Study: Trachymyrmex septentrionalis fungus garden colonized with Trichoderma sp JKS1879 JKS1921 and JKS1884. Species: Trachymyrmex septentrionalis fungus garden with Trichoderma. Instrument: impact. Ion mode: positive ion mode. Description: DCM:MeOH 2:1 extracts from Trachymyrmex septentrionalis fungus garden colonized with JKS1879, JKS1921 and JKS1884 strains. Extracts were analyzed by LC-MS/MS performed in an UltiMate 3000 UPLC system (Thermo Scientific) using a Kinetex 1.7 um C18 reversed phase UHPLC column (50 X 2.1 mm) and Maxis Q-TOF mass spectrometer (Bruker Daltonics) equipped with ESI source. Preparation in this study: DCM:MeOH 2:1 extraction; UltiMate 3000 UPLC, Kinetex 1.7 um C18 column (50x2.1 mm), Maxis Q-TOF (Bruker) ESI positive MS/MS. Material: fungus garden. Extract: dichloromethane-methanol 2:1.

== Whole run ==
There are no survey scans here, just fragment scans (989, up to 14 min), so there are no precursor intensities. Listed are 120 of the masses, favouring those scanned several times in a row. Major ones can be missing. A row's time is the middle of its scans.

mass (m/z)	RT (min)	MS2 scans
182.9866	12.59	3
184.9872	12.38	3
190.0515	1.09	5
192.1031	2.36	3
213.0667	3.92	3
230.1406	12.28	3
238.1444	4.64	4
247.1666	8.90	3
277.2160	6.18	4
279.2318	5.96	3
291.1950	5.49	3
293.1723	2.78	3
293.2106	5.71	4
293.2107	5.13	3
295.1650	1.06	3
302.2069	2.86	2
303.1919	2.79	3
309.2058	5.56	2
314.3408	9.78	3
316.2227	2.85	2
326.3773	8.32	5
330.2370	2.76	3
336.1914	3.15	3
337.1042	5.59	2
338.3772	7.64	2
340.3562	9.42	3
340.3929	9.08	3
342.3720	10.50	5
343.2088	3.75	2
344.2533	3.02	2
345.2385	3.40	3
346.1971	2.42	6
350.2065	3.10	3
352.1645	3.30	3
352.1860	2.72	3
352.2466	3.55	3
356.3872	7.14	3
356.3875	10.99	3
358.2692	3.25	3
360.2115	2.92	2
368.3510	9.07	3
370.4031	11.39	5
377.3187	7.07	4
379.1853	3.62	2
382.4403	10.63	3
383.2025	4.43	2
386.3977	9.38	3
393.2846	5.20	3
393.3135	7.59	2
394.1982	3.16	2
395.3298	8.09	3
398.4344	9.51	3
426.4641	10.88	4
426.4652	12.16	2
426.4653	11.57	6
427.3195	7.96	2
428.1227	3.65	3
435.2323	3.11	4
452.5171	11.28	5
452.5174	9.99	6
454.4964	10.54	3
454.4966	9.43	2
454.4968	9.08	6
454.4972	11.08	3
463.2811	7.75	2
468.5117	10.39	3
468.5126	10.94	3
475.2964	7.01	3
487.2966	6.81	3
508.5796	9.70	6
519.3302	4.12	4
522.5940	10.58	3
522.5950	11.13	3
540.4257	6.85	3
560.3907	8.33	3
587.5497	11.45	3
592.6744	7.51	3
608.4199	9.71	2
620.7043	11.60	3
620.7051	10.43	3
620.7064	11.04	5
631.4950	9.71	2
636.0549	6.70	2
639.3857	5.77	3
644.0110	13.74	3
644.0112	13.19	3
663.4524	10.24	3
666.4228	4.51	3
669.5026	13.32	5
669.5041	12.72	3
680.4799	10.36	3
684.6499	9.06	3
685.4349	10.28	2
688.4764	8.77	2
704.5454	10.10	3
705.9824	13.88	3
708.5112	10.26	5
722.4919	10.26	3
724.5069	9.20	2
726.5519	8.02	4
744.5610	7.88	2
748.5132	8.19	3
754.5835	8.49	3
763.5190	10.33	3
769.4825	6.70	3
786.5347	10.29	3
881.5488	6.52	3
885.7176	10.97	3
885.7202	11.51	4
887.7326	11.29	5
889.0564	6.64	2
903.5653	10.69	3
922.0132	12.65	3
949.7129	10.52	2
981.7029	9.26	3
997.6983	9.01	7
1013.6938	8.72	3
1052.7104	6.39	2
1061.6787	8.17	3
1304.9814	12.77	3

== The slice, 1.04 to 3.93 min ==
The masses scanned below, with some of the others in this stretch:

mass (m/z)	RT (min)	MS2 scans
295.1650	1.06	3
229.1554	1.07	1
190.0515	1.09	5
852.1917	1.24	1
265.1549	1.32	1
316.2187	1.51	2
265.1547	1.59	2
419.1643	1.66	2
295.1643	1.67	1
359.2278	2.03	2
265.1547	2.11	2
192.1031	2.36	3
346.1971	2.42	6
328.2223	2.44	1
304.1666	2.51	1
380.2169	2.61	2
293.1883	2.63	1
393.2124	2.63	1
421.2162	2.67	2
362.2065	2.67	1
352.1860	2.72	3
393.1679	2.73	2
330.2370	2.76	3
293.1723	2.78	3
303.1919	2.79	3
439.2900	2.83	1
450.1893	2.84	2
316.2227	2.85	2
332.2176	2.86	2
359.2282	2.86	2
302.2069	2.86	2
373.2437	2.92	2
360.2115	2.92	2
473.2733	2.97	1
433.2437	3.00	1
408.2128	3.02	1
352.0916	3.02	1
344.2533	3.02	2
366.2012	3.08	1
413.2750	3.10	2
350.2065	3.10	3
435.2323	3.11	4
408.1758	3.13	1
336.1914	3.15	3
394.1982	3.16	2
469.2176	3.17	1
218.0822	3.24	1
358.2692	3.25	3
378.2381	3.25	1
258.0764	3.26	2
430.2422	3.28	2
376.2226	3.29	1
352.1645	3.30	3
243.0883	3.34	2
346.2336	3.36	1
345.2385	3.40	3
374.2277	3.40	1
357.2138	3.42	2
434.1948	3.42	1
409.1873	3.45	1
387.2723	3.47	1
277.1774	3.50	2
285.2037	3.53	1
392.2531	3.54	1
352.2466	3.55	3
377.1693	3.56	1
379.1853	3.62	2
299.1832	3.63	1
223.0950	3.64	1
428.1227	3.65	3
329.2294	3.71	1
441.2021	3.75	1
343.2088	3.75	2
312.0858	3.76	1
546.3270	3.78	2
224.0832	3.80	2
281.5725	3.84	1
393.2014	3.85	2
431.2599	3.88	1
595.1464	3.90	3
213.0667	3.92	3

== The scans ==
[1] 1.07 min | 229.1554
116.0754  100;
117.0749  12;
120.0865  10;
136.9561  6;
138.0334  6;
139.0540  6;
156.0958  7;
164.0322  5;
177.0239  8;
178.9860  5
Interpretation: Best ion formula, uncertain: C11H21N2O3+. This spectrum alone may not be enough to confirm it. Some main peaks are unassigned, so the spectrum may be mixed.

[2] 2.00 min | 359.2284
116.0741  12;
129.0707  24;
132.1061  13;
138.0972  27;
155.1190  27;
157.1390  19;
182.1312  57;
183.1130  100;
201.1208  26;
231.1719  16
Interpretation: Best ion formula, uncertain: C16H31N4O5+.
Fragment ions: 129.0707 C10H9+; 155.1190 C8H15N2O+; 183.1130 C9H15N2O2+; 231.1719 C11H23N2O3+

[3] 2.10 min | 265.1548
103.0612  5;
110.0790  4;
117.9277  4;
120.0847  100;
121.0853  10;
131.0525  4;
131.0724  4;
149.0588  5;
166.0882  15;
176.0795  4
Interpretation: Ion formula C14H21N2O3+; adduct and structure open. This scan alone may not settle the call. Some main peaks are unassigned, so the spectrum may be mixed.

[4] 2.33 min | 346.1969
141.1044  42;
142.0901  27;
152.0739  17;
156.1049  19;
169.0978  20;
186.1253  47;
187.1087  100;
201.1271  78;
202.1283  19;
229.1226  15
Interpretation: Ion C15H28N3O6+, likely [M+H]+ of C15H27N3O6; structure open.
Fragment ions: 169.0978 C8H13N2O2+; 186.1253 C8H16N3O2+; 187.1087 C8H15N2O3+; 229.1226 C13H15N3O+•

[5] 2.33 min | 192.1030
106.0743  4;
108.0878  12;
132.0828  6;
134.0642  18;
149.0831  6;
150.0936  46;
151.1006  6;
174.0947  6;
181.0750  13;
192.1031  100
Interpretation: Best ion formula, uncertain: C11H14NO2+. This scan alone may not settle the call.

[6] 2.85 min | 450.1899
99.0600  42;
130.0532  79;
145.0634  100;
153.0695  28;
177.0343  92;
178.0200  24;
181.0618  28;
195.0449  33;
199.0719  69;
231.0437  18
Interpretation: Ion C18H32N3O8S+, likely [M+H]+ of C18H31N3O8S; structure open. Likely class: Carboxylic acids and derivatives.
Fragment ions: 130.0532 C8H6N2+•; 145.0634 C8H7N3+•; 178.0200 C8H6N2OS+•; 181.0618 C8H9N2O3+; 199.0719 C8H11N2O4+

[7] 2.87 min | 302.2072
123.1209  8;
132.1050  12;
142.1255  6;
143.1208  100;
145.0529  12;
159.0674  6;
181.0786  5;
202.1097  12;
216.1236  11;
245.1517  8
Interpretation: Ion C14H28N3O4+, likely [M+H]+ of C14H27N3O4; structure open. Some main peaks are unassigned, so the spectrum may be mixed.

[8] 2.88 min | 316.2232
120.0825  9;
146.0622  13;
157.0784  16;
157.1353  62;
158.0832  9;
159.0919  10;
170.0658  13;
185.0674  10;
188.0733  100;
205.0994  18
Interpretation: Best ion formula, uncertain: C15H30N3O4+. This scan alone may not settle the call. Some main peaks are unassigned, so the spectrum may be mixed.

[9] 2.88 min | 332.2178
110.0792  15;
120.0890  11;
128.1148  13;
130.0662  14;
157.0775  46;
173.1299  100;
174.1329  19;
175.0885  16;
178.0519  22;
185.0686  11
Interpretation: Ion C15H30N3O5+, likely [M+H]+ of C15H29N3O5; structure open. This scan alone may not settle the call.
Chance of each structure for C15H29N3O5 [M+H]+: Ser-Leu-Leu, CC(C)CC(NC(=O)C(CC(C)C)NC(=O)C(N)CO)C(=O)O: 12%; Ser-Ile-Ile, CCC(C)C(NC(=O)C(NC(=O)C(N)CO)C(C)CC)C(=O)O: 8%; Thr-Val-Leu, CC(C)CC(NC(=O)C(NC(=O)C(N)C(C)O)C(C)C)C(=O)O: 7%; Ser-Ile-Leu, CCC(C)C(NC(=O)C(N)CO)C(=O)NC(CC(C)C)C(=O)O: 6%; Ser-Leu-Ile, CCC(C)C(NC(=O)C(CC(C)C)NC(=O)C(N)CO)C(=O)O: 5%; other: 62%
Fragment ions: 130.0662 C9H8N+; 157.0775 C10H9N2+; 173.1299 C8H17N2O2+; 175.0885 C10H11N2O+; 178.0519 C9H8NO3+; 185.0686 C8H11NO4+•

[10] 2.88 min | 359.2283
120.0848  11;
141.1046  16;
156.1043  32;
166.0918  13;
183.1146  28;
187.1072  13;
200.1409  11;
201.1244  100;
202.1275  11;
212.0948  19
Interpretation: Ion C16H31N4O5+, likely [M+H]+ of C16H30N4O5; structure open.
Fragment ions: 183.1146 C9H15N2O2+; 200.1409 C9H18N3O2+; 201.1244 C9H17N2O3+; 212.0948 C13H12N2O+•

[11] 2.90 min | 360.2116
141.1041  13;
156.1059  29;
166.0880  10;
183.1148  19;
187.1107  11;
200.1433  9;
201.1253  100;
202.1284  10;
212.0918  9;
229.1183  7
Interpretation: Ion C16H30N3O6+, likely [M+H]+ of C16H29N3O6; structure open.
Fragment ions: 141.1041 C7H13N2O+; 166.0880 C9H12NO2+; 183.1148 C9H15N2O2+; 187.1107 C11H13N3+•; 200.1433 C14H18N+; 201.1253 C9H17N2O3+; 212.0918 C10H14NO4+; 229.1183 C10H17N2O4+

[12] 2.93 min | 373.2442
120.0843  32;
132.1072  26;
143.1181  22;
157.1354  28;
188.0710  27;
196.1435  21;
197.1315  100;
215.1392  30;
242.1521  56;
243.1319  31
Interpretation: Ion formula C17H33N4O5+; adduct and structure open. This scan alone may not settle the call.

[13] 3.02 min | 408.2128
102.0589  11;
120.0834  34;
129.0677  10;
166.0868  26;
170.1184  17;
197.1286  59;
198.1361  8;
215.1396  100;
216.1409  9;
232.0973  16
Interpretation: [M+H]+ of C20H29N3O6; a weak lead is Glu-Ile-Phe, CCC(C)C(NC(=O)C(N)CCC(=O)O)C(=O)NC(Cc1ccccc1)C(=O)O or something close to it. Likely class: Polypeptides.
Chance of each structure for C20H29N3O6 [M+H]+: Glu-Ile-Phe, CCC(C)C(NC(=O)C(N)CCC(=O)O)C(=O)NC(Cc1ccccc1)C(=O)O: 23%; Glu-Leu-Phe, CC(C)CC(NC(=O)C(N)CCC(=O)O)C(=O)NC(Cc1ccccc1)C(=O)O: 5%; other: 72%
Fragment ions: 129.0677 C5H9N2O2+; 166.0868 C9H12NO2+; 170.1184 C9H16NO2+; 197.1286 C10H17N2O2+; 215.1396 C10H19N2O3+; 232.0973 C13H14NO3+

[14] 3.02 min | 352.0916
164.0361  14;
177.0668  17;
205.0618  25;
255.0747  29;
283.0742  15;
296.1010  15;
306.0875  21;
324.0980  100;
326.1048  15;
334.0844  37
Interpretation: Best ion formula, uncertain: C18H14N3O5+.
Chance of each structure for C18H13N3O5 [M+H]+: CN1C(=O)C2(C(C#N)=C(N)Oc3c2oc(CO)cc3=O)c2ccccc21: 19%; other: 81%
Fragment ions: 164.0361 C8H6NO3+; 177.0668 C9H9N2O2+; 205.0618 C10H9N2O3+; 283.0742 C15H11N2O4+ loss of C3H3NO; 306.0875 C17H12N3O3+ loss of CH2O2; 324.0980 C17H14N3O4+ loss of CO; 334.0844 C18H12N3O4+ loss of H2O

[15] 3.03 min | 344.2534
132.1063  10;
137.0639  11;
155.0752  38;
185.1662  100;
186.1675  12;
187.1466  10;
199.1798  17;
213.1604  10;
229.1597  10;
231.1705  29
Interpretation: Ion C17H34N3O4+, likely [M+H]+ of C17H33N3O4; structure open.
Fragment ions: 185.1662 C10H21N2O+; 187.1466 C9H19N2O2+; 213.1604 C11H21N2O2+; 229.1597 C16H21O+; 231.1705 C11H23N2O3+

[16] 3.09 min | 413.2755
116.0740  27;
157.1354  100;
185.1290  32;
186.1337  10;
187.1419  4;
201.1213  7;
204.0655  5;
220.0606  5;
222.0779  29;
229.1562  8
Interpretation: Ion C20H37N4O5+, likely [M+H]+ of C20H36N4O5; structure open.
Chance of each structure for C20H36N4O5 [M+H]+: CCC(C)C(NC(=O)C(C)N)C(=O)NC(CC(C)C)C(=O)N1CCCC1C(=O)O (in silico): 4%; CC(C)CC(NC(=O)C(C)N)C(=O)NC(CC(C)C)C(=O)N1CCCC1C(=O)O (in silico): 3%; CCC(C)C(NC(=O)C(C)N)C(=O)NC(C(=O)N1CCCC1C(=O)O)C(C)CC (in silico): 3%; CCC(C)C(NC(=O)C(CC(C)C)NC(=O)C(C)N)C(=O)N1CCCC1C(=O)O (in silico): 3%; other: 87%
Fragment ions: 157.1354 C8H17N2O+; 185.1290 C9H17N2O2+; 220.0606 C11H10NO4+; 222.0779 C11H12NO4+; 229.1562 C11H21N2O3+

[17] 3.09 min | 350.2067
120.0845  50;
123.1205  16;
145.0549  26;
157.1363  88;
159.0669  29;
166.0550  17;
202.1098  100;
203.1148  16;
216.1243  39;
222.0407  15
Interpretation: Best ion formula, uncertain: C18H28N3O4+. This scan alone may not settle the call.

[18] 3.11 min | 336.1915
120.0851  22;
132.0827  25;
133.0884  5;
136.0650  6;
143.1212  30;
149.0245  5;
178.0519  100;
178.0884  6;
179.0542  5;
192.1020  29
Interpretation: Ion C17H26N3O4+, likely [M+H]+ of C17H25N3O4; structure open. This scan alone may not settle the call.
Chance of each structure for C17H25N3O4 [M+H]+: Gly-Leu-Phe, CC(C)CC(NC(=O)CN)C(=O)NC(Cc1ccccc1)C(=O)O: 31%; Leu-Gly-Phe, CC(C)CC(N)C(=O)NCC(=O)NC(Cc1ccccc1)C(=O)O: 8%; Val-Ala-Phe, CC(NC(=O)C(N)C(C)C)C(=O)NC(Cc1ccccc1)C(=O)O: 5%; Gly-Ile-Phe, CCC(C)C(NC(=O)CN)C(=O)NC(Cc1ccccc1)C(=O)O: 3%; Phe-Gly-Leu, CC(C)CC(NC(=O)CNC(=O)C(N)Cc1ccccc1)C(=O)O: 3%; other: 50%
Fragment ions: 132.0827 C9H10N+; 149.0245 C8H5O3+; 178.0519 C9H8NO3+; 178.0884 C10H12NO2+; 192.1020 C11H14NO2+

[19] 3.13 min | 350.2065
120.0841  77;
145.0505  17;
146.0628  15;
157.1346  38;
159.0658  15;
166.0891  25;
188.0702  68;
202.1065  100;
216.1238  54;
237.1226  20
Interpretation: Best ion formula, uncertain: C18H28N3O4+.

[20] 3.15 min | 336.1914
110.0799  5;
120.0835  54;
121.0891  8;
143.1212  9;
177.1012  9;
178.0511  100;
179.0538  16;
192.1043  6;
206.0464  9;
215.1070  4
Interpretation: Best ion formula, uncertain: C17H26N3O4+.
Chance of each structure for C17H25N3O4 [M+H]+: Gly-Phe-Leu, CC(C)CC(NC(=O)C(Cc1ccccc1)NC(=O)CN)C(=O)O: 5%; Leu-Gly-Phe, CC(C)CC(N)C(=O)NCC(=O)NC(Cc1ccccc1)C(=O)O: 5%; other: 90%
Fragment ions: 178.0511 C9H8NO3+; 192.1043 C11H14NO2+; 206.0464 C10H8NO4+; 215.1070 C14H15O2+

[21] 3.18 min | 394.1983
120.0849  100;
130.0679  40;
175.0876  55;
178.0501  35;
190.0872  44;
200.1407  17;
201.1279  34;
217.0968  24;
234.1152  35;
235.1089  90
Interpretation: Ion C19H28N3O6+, likely [M+H]+ of C19H27N3O6; structure open.
Chance of each structure for C19H27N3O6 [M+H]+: Asp-Phe-Leu, CC(C)CC(NC(=O)C(Cc1ccccc1)NC(=O)C(N)CC(=O)O)C(=O)O: 20%; Asp-Leu-Phe, CC(C)CC(NC(=O)C(N)CC(=O)O)C(=O)NC(Cc1ccccc1)C(=O)O: 8%; Phe-Asp-Leu, CC(C)CC(NC(=O)C(CC(=O)O)NC(=O)C(N)Cc1ccccc1)C(=O)O: 7%; Phe-Asp-Ile, CCC(C)C(NC(=O)C(CC(=O)O)NC(=O)C(N)Cc1ccccc1)C(=O)O: 6%; Asp-Phe-Ile, CCC(C)C(NC(=O)C(Cc1ccccc1)NC(=O)C(N)CC(=O)O)C(=O)O: 4%; other: 55%
Fragment ions: 175.0876 C10H11N2O+; 178.0501 C9H8NO3+; 190.0872 C11H12NO2+; 200.1407 C9H18N3O2+; 201.1279 C14H17O+; 217.0968 C12H13N2O2+; 234.1152 C13H16NO3+; 235.1089 C12H15N2O3+

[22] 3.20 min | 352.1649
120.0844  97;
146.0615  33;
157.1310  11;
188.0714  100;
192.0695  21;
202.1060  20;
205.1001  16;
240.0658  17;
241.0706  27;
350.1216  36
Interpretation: [M+H]+ of C20H21N3O3; a weak lead is H-phe-trp-oh, NC(Cc1ccccc1)C(=O)NC(Cc1c[nH]c2ccccc12)C(=O)O or something close to it.

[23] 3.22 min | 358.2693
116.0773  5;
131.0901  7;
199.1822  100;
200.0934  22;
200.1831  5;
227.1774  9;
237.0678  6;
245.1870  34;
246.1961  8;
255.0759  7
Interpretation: Ion C18H36N3O4+, likely [M+H]+ of C18H35N3O4; structure open.
Chance of each structure for C18H35N3O4 [M+H]+: Leu-leu-leu, CC(C)CC(N)C(=O)NC(CC(C)C)C(=O)NC(CC(C)C)C(=O)O: 29%; Ile-Ile-Ile, CCC(C)C(N)C(=O)NC(C(=O)NC(C(=O)O)C(C)CC)C(C)CC: 13%; Leu-Ile-Ile, CCC(C)C(NC(=O)C(NC(=O)C(N)CC(C)C)C(C)CC)C(=O)O: 6%; Leu-Leu-Ile, CCC(C)C(NC(=O)C(CC(C)C)NC(=O)C(N)CC(C)C)C(=O)O: 4%; Ile-Ile-Leu, CCC(C)C(N)C(=O)NC(C(=O)NC(CC(C)C)C(=O)O)C(C)CC: 4%; other: 44%
Fragment ions: 199.1822 C11H23N2O+; 200.0934 C9H14NO4+; 227.1774 C12H23N2O2+; 245.1870 C12H25N2O3+; 246.1961 C15H24N3+

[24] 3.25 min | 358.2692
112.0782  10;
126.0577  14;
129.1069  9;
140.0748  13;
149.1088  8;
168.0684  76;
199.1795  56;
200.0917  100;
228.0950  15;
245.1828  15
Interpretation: Ion formula C18H36N3O4+; adduct and structure open. This scan alone may not settle the call.

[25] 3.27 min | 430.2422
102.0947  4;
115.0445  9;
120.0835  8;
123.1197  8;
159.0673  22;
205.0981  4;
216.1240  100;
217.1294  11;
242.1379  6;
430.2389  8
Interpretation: [M+H]+ of C21H35NO8; best candidate, uncertain: COC(=O)CCC(=O)OCCN1C(C)(C)CC(OC(=O)CCC(=O)OC)CC1(C)C. This scan alone may not settle the call.
Chance of each structure for C21H35NO8 [M+H]+: COC(=O)CCC(=O)OCCN1C(C)(C)CC(OC(=O)CCC(=O)OC)CC1(C)C: 60%; other: 40%
Fragment ions: 159.0673 C7H11O4+; 216.1240 C10H18NO4+

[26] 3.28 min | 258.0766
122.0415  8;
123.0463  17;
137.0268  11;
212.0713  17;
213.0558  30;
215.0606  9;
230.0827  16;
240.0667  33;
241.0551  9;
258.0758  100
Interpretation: Ion C14H12NO4+, likely [M+H]+ of C14H11NO4; structure open.
Chance of each structure for C14H11NO4 [M+H]+: Clitocybin A, O=C1c2cc(O)cc(O)c2CN1c1ccc(O)cc1: 14%; other: 86%
Fragment ions: 212.0713 C13H10NO2+ loss of CH2O2; 213.0558 C13H9O3+ loss of CH3NO; 230.0827 C13H12NO3+ loss of CO; 240.0667 C14H10NO3+ loss of H2O; 258.0758 precursor

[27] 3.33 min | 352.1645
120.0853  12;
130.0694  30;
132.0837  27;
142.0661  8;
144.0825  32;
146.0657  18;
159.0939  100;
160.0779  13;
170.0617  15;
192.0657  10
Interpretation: Ion formula C20H22N3O3+; adduct and structure open. This scan alone may not settle the call. Some main peaks are unassigned, so the spectrum may be mixed.

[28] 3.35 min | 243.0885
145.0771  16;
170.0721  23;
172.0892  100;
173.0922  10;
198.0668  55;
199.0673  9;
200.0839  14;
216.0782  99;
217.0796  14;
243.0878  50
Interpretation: Level 2: lumichrome | C12H10N4O2 | [M+H]+ | Cc1cc2nc3nc(O)nc(O)c3nc2cc1C. Compound class: Organoheterocyclic compounds > Pteridines and derivatives.
Fragment ions: 145.0771 C9H9N2+ loss of C3H2N2O2; 170.0721 C10H8N3+ loss of C2H3NO2; 172.0892 C10H10N3+ loss of C2HNO2; 198.0668 C11H8N3O+ loss of CH3NO; 200.0839 C11H10N3O+ loss of HNCO; 216.0782 C11H10N3O2+ loss of HCN; 243.0878 precursor

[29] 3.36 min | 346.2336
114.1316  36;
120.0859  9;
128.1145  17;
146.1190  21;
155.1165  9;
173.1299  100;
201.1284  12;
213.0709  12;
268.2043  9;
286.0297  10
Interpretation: Best ion formula, uncertain: C16H32N3O5+.
Fragment ions: 146.1190 C7H16NO2+; 173.1299 C8H17N2O2+; 201.1284 C14H17O+; 268.2043 C14H26N3O2+ loss of C2H6O3

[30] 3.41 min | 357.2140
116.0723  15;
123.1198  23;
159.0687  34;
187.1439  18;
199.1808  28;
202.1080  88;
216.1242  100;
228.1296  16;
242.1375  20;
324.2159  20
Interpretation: Fragments with one fitting formula: 116.0723 C5H10NO2+.

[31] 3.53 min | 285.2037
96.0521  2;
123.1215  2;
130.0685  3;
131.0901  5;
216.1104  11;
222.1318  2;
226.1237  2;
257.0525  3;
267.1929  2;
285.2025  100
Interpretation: Not annotated.

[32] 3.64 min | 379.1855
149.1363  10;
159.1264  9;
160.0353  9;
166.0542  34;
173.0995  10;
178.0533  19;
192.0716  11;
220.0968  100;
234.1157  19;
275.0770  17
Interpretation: Unknown.

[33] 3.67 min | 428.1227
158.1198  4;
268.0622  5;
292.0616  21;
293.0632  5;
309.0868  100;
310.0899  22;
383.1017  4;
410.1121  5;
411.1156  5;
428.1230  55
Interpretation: Best ion formula, uncertain: C24H18N3O5+.
Fragment ions: 268.0622 C15H10NO4+; 292.0616 C17H10NO4+; 309.0868 C17H13N2O4+; 383.1017 C23H15N2O4+ loss of CH3NO; 428.1230 precursor

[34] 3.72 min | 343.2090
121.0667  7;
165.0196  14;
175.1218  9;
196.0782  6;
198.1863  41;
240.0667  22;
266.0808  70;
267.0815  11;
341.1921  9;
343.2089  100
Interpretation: Fragments with one fitting formula: 121.0667 C8H9O+.

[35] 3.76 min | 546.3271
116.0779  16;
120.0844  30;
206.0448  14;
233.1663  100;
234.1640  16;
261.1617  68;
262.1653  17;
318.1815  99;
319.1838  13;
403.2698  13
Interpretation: Ion C28H44N5O6+, likely [M+H]+ of C28H43N5O6; structure open.
Fragment ions: 233.1663 C14H21N2O+; 234.1640 C15H22O2+•; 261.1617 C15H21N2O2+

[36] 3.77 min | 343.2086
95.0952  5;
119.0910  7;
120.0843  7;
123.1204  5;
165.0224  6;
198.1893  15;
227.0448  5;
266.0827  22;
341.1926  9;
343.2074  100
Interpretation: Not annotated.

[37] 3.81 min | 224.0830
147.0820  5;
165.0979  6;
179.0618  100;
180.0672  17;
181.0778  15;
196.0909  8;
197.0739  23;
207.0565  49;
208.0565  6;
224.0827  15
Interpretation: Ion C13H10N3O+, likely [M+H]+ of C13H9N3O; structure open. This scan alone may not settle the call.
Chance of each structure for C13H9N3O [M+H]+: phenazine-1-carboxamide, NC(=O)c1cccc2nc3ccccc3nc12: 32%; other: 68%
Fragment ions: 179.0618 C12H7N2+ loss of CH3NO; 181.0778 C12H9N2+ loss of HNCO; 207.0565 C13H7N2O+ loss of NH3; 224.0827 precursor

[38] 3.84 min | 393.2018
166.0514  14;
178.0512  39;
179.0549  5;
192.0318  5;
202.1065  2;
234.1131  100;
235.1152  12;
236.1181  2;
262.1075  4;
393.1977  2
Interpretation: Best ion formula, uncertain: C20H29N2O6+.
Fragment ions: 166.0514 C8H8NO3+; 178.0512 C9H8NO3+; 234.1131 C13H16NO3+; 262.1075 C14H16NO4+

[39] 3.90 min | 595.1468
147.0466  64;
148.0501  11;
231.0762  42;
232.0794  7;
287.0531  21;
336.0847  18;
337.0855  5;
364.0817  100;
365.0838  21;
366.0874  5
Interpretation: Likely Tiliroside, O=C(C=Cc1ccc(O)cc1)OCC1OC(Oc2c(-c3ccc(O)cc3)oc3cc(O)cc(O)c3c2=O)C(O)C(O)C1O or a close isomer (C30H26O13, [M+H]+).

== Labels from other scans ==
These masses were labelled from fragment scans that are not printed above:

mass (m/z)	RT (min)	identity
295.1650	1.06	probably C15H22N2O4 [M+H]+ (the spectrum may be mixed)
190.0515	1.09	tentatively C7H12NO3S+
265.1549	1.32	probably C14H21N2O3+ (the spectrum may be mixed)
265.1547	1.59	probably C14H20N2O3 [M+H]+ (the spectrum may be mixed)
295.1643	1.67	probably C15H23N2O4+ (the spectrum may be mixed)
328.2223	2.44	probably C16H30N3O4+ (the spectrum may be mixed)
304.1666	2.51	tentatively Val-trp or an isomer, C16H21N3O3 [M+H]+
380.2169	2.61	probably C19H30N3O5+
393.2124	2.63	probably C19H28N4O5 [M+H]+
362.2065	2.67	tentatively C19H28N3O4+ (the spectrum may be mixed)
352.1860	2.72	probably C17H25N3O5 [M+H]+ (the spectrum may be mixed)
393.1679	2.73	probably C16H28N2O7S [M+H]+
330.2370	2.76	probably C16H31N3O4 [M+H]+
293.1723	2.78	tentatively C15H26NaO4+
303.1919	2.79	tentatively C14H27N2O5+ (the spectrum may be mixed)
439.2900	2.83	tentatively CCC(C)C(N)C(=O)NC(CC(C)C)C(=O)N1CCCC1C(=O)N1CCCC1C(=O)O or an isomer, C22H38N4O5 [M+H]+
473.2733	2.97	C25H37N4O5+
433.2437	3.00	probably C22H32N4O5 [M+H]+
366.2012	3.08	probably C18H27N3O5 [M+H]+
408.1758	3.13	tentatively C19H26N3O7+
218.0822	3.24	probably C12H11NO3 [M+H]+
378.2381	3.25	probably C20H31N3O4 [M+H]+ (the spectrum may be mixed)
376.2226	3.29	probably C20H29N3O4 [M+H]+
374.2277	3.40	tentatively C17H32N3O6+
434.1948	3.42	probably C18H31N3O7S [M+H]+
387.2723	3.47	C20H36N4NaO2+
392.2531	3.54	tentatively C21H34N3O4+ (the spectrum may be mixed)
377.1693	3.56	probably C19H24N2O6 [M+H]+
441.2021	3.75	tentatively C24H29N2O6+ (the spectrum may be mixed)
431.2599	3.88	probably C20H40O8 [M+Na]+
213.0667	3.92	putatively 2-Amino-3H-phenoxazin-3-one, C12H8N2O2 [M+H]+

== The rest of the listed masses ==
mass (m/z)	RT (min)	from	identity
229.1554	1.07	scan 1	tentatively C11H21N2O3+ (the spectrum may be mixed)
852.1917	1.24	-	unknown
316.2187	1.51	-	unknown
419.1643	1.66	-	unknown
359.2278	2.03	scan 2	tentatively C16H31N4O5+
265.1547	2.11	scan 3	probably C14H21N2O3+ (the spectrum may be mixed)
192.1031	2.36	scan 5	tentatively C11H14NO2+
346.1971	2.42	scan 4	probably C15H27N3O6 [M+H]+
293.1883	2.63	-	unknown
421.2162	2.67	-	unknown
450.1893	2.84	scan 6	probably C18H31N3O8S [M+H]+
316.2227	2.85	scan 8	tentatively C15H30N3O4+ (the spectrum may be mixed)
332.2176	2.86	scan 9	probably C15H29N3O5 [M+H]+
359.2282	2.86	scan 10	probably C16H30N4O5 [M+H]+
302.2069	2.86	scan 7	probably C14H27N3O4 [M+H]+ (the spectrum may be mixed)
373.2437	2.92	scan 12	probably C17H33N4O5+
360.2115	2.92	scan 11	probably C16H29N3O6 [M+H]+
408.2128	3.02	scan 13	tentatively Glu-Ile-Phe or an isomer, C20H29N3O6 [M+H]+
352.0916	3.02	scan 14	tentatively C18H14N3O5+
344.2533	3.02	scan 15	probably C17H33N3O4 [M+H]+
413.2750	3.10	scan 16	probably C20H36N4O5 [M+H]+
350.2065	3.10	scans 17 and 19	tentatively C18H28N3O4+
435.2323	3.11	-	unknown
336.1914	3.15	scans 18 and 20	probably C17H25N3O4 [M+H]+
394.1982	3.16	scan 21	probably C19H27N3O6 [M+H]+
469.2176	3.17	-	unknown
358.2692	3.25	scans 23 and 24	probably C18H35N3O4 [M+H]+
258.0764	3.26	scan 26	probably C14H11NO4 [M+H]+
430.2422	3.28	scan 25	tentatively COC(=O)CCC(=O)OCCN1C(C)(C)CC(OC(=O)CCC(=O)OC)CC1(C)C, C21H35NO8 [M+H]+, usually a lab contaminant
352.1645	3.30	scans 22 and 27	tentatively H-phe-trp-oh or an isomer, C20H21N3O3 [M+H]+
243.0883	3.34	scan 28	putatively lumichrome, C12H10N4O2 [M+H]+
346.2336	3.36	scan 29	tentatively C16H32N3O5+
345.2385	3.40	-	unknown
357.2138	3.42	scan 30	unknown
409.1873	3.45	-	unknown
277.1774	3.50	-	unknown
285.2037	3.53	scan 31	unknown
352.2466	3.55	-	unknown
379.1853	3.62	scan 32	unknown
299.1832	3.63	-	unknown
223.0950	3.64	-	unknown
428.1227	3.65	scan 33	tentatively C24H18N3O5+
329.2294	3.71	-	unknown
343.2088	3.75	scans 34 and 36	unknown
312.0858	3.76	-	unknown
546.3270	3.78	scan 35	probably C28H43N5O6 [M+H]+
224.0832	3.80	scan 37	probably C13H9N3O [M+H]+
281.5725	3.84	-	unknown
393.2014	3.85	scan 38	tentatively C20H29N2O6+
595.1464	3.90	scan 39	likely Tiliroside or an isomer, C30H26O13 [M+H]+